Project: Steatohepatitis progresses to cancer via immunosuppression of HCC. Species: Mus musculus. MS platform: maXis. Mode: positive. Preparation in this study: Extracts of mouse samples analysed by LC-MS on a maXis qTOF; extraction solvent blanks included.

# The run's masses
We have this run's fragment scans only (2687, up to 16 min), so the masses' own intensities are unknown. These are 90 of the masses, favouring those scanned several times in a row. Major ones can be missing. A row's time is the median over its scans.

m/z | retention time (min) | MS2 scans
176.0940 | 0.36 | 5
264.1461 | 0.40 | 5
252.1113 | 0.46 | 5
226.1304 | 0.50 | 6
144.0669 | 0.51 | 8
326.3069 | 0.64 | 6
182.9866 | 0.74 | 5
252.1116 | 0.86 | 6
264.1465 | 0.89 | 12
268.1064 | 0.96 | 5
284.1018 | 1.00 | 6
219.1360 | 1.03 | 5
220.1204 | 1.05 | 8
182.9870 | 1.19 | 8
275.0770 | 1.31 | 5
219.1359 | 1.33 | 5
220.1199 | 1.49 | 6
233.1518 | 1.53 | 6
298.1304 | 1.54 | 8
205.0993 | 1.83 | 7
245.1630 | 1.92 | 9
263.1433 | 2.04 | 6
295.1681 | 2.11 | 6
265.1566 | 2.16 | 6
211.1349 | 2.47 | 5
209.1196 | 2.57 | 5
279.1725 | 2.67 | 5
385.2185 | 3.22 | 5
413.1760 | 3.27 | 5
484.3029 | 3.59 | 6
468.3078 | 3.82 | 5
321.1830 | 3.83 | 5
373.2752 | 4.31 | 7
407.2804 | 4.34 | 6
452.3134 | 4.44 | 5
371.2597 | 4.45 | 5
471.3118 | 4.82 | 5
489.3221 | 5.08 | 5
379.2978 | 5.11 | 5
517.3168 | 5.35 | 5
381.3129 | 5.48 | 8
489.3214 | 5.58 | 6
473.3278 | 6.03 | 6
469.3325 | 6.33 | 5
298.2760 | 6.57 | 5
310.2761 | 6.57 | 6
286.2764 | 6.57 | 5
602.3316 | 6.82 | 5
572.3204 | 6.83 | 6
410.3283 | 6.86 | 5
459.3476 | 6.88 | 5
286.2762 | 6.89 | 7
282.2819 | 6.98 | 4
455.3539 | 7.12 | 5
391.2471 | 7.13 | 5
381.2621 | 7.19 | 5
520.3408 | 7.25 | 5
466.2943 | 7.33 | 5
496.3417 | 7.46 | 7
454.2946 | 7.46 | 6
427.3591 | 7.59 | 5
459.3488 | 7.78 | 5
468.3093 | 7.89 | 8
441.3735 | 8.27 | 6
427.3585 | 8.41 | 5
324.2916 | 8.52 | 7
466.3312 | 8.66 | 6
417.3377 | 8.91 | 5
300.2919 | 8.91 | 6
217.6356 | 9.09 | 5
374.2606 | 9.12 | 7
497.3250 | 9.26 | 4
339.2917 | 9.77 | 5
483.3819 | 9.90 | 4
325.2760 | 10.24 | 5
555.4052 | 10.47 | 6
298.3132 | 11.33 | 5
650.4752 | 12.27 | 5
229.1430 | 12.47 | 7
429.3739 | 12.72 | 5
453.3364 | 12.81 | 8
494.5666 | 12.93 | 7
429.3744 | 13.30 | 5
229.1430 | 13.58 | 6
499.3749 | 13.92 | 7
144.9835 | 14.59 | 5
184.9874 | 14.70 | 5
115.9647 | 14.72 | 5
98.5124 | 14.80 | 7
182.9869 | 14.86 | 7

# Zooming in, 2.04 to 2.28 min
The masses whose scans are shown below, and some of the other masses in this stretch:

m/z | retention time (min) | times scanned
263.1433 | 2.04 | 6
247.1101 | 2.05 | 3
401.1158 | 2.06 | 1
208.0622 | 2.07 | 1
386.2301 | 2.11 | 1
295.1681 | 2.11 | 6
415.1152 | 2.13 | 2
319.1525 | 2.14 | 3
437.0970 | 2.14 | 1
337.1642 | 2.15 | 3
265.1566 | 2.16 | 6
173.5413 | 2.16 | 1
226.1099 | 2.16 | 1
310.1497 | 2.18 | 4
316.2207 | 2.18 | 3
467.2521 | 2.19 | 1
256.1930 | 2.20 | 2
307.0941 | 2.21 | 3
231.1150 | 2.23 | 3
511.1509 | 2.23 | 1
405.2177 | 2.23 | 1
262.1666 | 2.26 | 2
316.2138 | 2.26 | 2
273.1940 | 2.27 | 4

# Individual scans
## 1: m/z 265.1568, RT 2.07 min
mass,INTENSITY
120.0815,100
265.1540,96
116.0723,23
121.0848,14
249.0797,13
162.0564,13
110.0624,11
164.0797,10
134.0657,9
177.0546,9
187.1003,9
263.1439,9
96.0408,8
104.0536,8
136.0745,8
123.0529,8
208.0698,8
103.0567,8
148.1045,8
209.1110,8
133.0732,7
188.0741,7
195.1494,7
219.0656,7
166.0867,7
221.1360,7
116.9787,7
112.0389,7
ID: C14H21N2O3+; most likely C14H20N2O3 as [M+H]+. No structure assigned. Estimated probability 0.81. Class: Carboxylic acids and derivatives.
Peaks: m/z 112.0389 C5H6NO2+; m/z 116.0723 C5H10NO2+; m/z 120.0815 C8H10N+; m/z 162.0564 C9H8NO2+; m/z 166.0867 C9H12NO2+ (C5H9NO lost); m/z 177.0546 C10H9O3+ (C4H12N2 lost); m/z 195.1494 C11H19N2O+ (C3H2O2 lost); m/z 265.1540 precursor

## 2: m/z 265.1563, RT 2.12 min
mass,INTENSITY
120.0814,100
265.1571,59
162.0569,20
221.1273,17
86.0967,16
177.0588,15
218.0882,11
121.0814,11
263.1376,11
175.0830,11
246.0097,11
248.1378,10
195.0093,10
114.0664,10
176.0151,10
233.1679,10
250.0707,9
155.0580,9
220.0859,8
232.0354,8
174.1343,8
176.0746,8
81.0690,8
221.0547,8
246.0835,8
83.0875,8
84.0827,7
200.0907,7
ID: Best ion formula, uncertain: C14H21N2O3+. Estimated probability 0.58.
Peaks: m/z 81.0690 C6H9+; m/z 86.0967 C5H12N+; m/z 120.0814 C8H10N+; m/z 162.0569 C9H8NO2+; m/z 221.1273 C12H17N2O2+ (C2H4O lost); m/z 265.1571 precursor
Possible structures for C14H20N2O3 [M+H]+ (probability): Phenylalanylvaline, CC(C)C(NC(=O)C(N)Cc1ccccc1)C(=O)O: 18%; other: 82%

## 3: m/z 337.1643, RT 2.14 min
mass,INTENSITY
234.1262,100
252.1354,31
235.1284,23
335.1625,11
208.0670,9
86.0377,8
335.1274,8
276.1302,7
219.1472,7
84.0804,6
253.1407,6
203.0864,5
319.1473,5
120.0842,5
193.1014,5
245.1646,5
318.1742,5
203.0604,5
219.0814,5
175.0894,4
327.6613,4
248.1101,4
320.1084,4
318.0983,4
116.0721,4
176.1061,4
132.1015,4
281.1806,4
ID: Best ion formula, uncertain: C14H21N6O4+. Another ion of the same compound would help confirm this. Estimated probability 0.62.
Peaks: m/z 84.0804 C5H10N+; m/z 234.1262 C12H16N3O2+; m/z 252.1354 C12H18N3O3+ (C2H3N3O lost)

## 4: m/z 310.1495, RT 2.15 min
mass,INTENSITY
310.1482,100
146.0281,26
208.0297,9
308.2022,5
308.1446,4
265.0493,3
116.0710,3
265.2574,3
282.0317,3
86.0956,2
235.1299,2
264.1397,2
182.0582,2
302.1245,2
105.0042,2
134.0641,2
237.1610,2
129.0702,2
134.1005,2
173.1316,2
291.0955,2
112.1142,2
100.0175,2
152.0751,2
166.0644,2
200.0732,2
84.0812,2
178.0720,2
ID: C16H24NO3S+; most likely C16H23NO3S as [M+H]+. No structure assigned. This scan alone may not settle the call. Estimated probability 0.72.
Peaks: m/z 84.0812 C5H10N+; m/z 86.0956 C5H12N+; m/z 116.0710 C5H10NO2+; m/z 129.0702 C10H9+; m/z 134.0641 C5H12NOS+; m/z 134.1005 C6H16NS+; m/z 146.0281 C5H8NO2S+; m/z 152.0751 C5H14NO2S+; m/z 166.0644 C12H8N+; m/z 173.1316 C13H17+; m/z 200.0732 C9H14NO2S+; m/z 310.1482 precursor

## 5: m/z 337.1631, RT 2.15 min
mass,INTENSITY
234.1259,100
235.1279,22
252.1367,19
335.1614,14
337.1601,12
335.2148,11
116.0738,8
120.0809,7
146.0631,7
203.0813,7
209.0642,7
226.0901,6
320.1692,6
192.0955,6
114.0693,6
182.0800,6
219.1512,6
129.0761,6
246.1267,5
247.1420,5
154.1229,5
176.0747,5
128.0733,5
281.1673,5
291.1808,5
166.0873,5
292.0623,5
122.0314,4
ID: Best ion formula, uncertain: C14H21N6O4+. Another ion of the same compound would help confirm this. Estimated probability 0.74.
Peaks: m/z 120.0809 C8H10N+; m/z 154.1229 C9H16NO+; m/z 166.0873 C9H12NO2+; m/z 203.0813 C11H11N2O2+; m/z 234.1259 C12H16N3O2+; m/z 246.1267 C13H16N3O2+ (CH5N3O2 lost); m/z 252.1367 C12H18N3O3+ (C2H3N3O lost); m/z 337.1601 precursor

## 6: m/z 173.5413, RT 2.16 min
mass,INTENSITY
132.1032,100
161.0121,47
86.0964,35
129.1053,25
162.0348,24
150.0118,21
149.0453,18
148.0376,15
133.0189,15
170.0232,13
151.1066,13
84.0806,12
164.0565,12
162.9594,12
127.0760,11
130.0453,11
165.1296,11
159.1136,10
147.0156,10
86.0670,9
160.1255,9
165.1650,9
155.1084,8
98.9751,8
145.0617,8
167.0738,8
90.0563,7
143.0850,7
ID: Not annotated.

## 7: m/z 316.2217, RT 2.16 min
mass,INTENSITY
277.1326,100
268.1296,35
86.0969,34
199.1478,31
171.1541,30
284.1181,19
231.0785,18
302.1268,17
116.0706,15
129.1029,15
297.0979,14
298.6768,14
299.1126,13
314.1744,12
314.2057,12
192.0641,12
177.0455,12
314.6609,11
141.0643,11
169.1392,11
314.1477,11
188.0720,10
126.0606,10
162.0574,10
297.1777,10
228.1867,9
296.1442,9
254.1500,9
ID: Best ion formula, uncertain: C15H30N3O4+. This scan alone may not settle the call. Some main peaks are unassigned, so the spectrum may be mixed.

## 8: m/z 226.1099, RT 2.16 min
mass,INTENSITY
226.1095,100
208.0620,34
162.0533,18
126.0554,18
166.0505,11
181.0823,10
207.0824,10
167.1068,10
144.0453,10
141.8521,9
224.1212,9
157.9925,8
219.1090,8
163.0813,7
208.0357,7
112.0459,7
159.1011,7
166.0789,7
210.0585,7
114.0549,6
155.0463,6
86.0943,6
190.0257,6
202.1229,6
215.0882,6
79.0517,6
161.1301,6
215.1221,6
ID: Best ion formula, uncertain: C11H16NO4+. This scan alone may not settle the call.

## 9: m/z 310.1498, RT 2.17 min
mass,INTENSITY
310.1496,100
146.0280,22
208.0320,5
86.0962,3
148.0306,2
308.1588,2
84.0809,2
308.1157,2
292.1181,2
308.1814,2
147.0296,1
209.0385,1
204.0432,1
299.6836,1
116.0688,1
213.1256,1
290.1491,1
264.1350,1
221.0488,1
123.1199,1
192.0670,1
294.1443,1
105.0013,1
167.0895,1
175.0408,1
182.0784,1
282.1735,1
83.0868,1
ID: C16H24NO3S+; most likely C16H23NO3S as [M+H]+. No structure assigned. This scan alone may not settle the call. Estimated probability 0.72.
Peaks: m/z 83.0868 C6H11+; m/z 84.0809 C5H10N+; m/z 86.0962 C5H12N+; m/z 105.0013 C3H5O2S+; m/z 146.0280 C5H8NO2S+; m/z 167.0895 C10H15S+; m/z 175.0408 C10H7O3+; m/z 192.0670 C10H10NO3+; m/z 310.1496 precursor

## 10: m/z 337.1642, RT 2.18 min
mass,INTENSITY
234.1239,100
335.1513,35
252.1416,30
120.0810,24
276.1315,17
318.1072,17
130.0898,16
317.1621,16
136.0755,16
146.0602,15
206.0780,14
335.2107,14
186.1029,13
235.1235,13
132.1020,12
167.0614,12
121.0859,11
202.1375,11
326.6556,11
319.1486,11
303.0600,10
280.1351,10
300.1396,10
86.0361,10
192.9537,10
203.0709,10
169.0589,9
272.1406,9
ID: Best ion formula, uncertain: C14H21N6O4+. Another ion of the same compound would help confirm this. Estimated probability 0.58.
Peaks: m/z 120.0810 C8H10N+; m/z 132.1020 C6H14NO2+; m/z 136.0755 C8H10NO+; m/z 146.0602 C9H8NO+; m/z 167.0614 C11H7N2+; m/z 186.1029 C11H12N3+; m/z 234.1239 C12H16N3O2+

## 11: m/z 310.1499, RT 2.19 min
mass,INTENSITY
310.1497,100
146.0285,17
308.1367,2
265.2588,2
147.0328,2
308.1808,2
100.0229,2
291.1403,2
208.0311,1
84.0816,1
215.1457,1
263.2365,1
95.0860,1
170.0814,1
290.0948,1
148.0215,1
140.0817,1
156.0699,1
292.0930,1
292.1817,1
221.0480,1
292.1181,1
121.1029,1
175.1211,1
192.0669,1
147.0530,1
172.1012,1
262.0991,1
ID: C16H24NO3S+; most likely C16H23NO3S as [M+H]+. No structure assigned. This scan alone may not settle the call. Estimated probability 0.70.
Peaks: m/z 84.0816 C5H10N+; m/z 95.0860 C7H11+; m/z 100.0229 C4H6NS+; m/z 121.1029 C9H13+; m/z 146.0285 C5H8NO2S+; m/z 148.0215 C8H6NS+; m/z 170.0814 C8H12NO3+; m/z 192.0669 C10H10NO3+; m/z 310.1497 precursor

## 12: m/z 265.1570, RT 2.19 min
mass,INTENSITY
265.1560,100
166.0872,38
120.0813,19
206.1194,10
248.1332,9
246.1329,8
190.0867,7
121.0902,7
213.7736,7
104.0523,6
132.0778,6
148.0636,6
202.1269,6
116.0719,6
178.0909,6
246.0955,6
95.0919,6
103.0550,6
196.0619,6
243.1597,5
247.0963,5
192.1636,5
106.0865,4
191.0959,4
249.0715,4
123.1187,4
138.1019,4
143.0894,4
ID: C14H21N2O3+; most likely C14H20N2O3 as [M+H]+. No structure assigned. This scan alone may not settle the call. Estimated probability 0.76.
Peaks: m/z 103.0550 C8H7+; m/z 106.0865 C4H12NO2+; m/z 116.0719 C5H10NO2+; m/z 120.0813 C8H10N+; m/z 123.1187 C9H15+; m/z 166.0872 C9H12NO2+ (C5H9NO lost); m/z 190.0867 C11H12NO2+ (C3H9NO lost); m/z 206.1194 C12H16NO2+ (C2H5NO lost); m/z 265.1560 precursor
Possible structures for C14H20N2O3 [M+H]+ (probability): 2-(5-aminopentanoylamino)-3-phenylpropanoic acid, NCCCCC(=O)NC(Cc1ccccc1)C(=O)O: 9%; 2-[(4-amino-3-methylbutanoyl)amino]-3-phenylpropanoic acid, CC(CN)CC(=O)NC(Cc1ccccc1)C(=O)O (in silico): 3%; other: 88%

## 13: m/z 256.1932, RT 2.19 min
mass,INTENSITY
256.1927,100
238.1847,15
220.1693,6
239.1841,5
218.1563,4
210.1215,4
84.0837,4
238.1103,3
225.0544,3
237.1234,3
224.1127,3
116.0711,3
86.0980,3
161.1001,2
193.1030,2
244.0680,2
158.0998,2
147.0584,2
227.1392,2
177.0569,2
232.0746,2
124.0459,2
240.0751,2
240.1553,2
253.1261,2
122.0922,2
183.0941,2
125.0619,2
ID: Best ion formula, uncertain: C14H26NO3+. This scan alone may not settle the call.

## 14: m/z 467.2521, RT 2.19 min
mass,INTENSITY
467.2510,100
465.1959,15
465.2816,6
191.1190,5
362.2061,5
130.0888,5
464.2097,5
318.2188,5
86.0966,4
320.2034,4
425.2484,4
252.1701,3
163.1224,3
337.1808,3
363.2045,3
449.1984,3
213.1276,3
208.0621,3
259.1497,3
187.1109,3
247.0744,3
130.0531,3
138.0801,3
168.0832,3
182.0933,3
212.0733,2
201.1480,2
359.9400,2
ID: Small ions: 86.0966 C5H12N+.

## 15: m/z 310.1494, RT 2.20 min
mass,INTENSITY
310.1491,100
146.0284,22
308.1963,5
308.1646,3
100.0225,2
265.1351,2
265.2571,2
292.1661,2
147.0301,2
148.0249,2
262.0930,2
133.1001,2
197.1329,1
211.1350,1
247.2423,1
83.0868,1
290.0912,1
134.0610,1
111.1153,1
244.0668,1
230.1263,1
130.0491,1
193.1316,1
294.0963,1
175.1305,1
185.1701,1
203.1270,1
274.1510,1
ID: Best ion formula, uncertain: C16H24NO3S+. This scan alone may not settle the call. Estimated probability 0.73.
Peaks: m/z 83.0868 C6H11+; m/z 100.0225 C4H6NS+; m/z 130.0491 C5H8NO3+; m/z 134.0610 C8H8NO+; m/z 146.0284 C5H8NO2S+; m/z 197.1329 C15H17+; m/z 211.1350 C12H19O3+ (C4H5NS lost); m/z 262.0930 C14H16NO2S+; m/z 310.1491 precursor

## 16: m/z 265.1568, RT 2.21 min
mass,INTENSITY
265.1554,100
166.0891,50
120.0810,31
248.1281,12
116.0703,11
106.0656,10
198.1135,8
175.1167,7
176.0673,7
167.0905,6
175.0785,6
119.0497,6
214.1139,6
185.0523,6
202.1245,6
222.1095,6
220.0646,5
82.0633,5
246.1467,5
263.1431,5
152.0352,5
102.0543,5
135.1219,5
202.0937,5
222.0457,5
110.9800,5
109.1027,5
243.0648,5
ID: The ion is C14H21N2O3+. This scan alone may not settle the call.

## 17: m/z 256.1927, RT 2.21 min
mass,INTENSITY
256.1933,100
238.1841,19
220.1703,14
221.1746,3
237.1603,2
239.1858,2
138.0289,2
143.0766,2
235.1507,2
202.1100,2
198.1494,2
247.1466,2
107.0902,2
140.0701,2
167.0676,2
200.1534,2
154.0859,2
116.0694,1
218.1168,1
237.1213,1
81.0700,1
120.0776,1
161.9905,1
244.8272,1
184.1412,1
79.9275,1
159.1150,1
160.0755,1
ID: Best ion formula, uncertain: C14H26NO3+. This scan alone may not settle the call.

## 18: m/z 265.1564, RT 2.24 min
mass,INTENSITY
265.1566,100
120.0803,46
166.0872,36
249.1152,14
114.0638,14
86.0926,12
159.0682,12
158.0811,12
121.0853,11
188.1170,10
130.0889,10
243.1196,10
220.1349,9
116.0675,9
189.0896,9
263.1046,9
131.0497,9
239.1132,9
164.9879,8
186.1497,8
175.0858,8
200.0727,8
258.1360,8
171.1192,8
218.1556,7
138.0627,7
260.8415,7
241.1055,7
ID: The ion is C14H21N2O3+. This scan alone may not settle the call.

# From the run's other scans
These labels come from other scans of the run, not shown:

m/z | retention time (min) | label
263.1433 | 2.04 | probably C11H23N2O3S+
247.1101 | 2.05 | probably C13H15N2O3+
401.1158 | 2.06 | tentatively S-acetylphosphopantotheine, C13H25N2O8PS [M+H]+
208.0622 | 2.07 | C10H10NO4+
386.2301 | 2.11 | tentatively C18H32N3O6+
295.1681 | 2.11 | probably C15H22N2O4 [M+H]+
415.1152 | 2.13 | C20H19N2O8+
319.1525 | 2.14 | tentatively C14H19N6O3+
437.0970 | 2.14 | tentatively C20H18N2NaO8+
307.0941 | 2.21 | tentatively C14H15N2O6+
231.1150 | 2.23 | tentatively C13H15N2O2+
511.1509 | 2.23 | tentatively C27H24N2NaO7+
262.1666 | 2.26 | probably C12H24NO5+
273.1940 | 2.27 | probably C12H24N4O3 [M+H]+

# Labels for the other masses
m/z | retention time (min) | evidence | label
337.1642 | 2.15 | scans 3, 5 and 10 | tentatively C14H21N6O4+
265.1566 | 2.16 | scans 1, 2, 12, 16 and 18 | probably C14H20N2O3 [M+H]+
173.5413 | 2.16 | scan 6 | unknown
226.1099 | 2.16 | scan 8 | tentatively C11H16NO4+
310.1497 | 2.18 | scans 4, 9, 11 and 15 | probably C16H23NO3S [M+H]+
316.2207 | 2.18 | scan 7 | tentatively C15H30N3O4+ (the spectrum may be mixed)
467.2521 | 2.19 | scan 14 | unknown
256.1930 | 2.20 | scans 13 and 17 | tentatively C14H26NO3+
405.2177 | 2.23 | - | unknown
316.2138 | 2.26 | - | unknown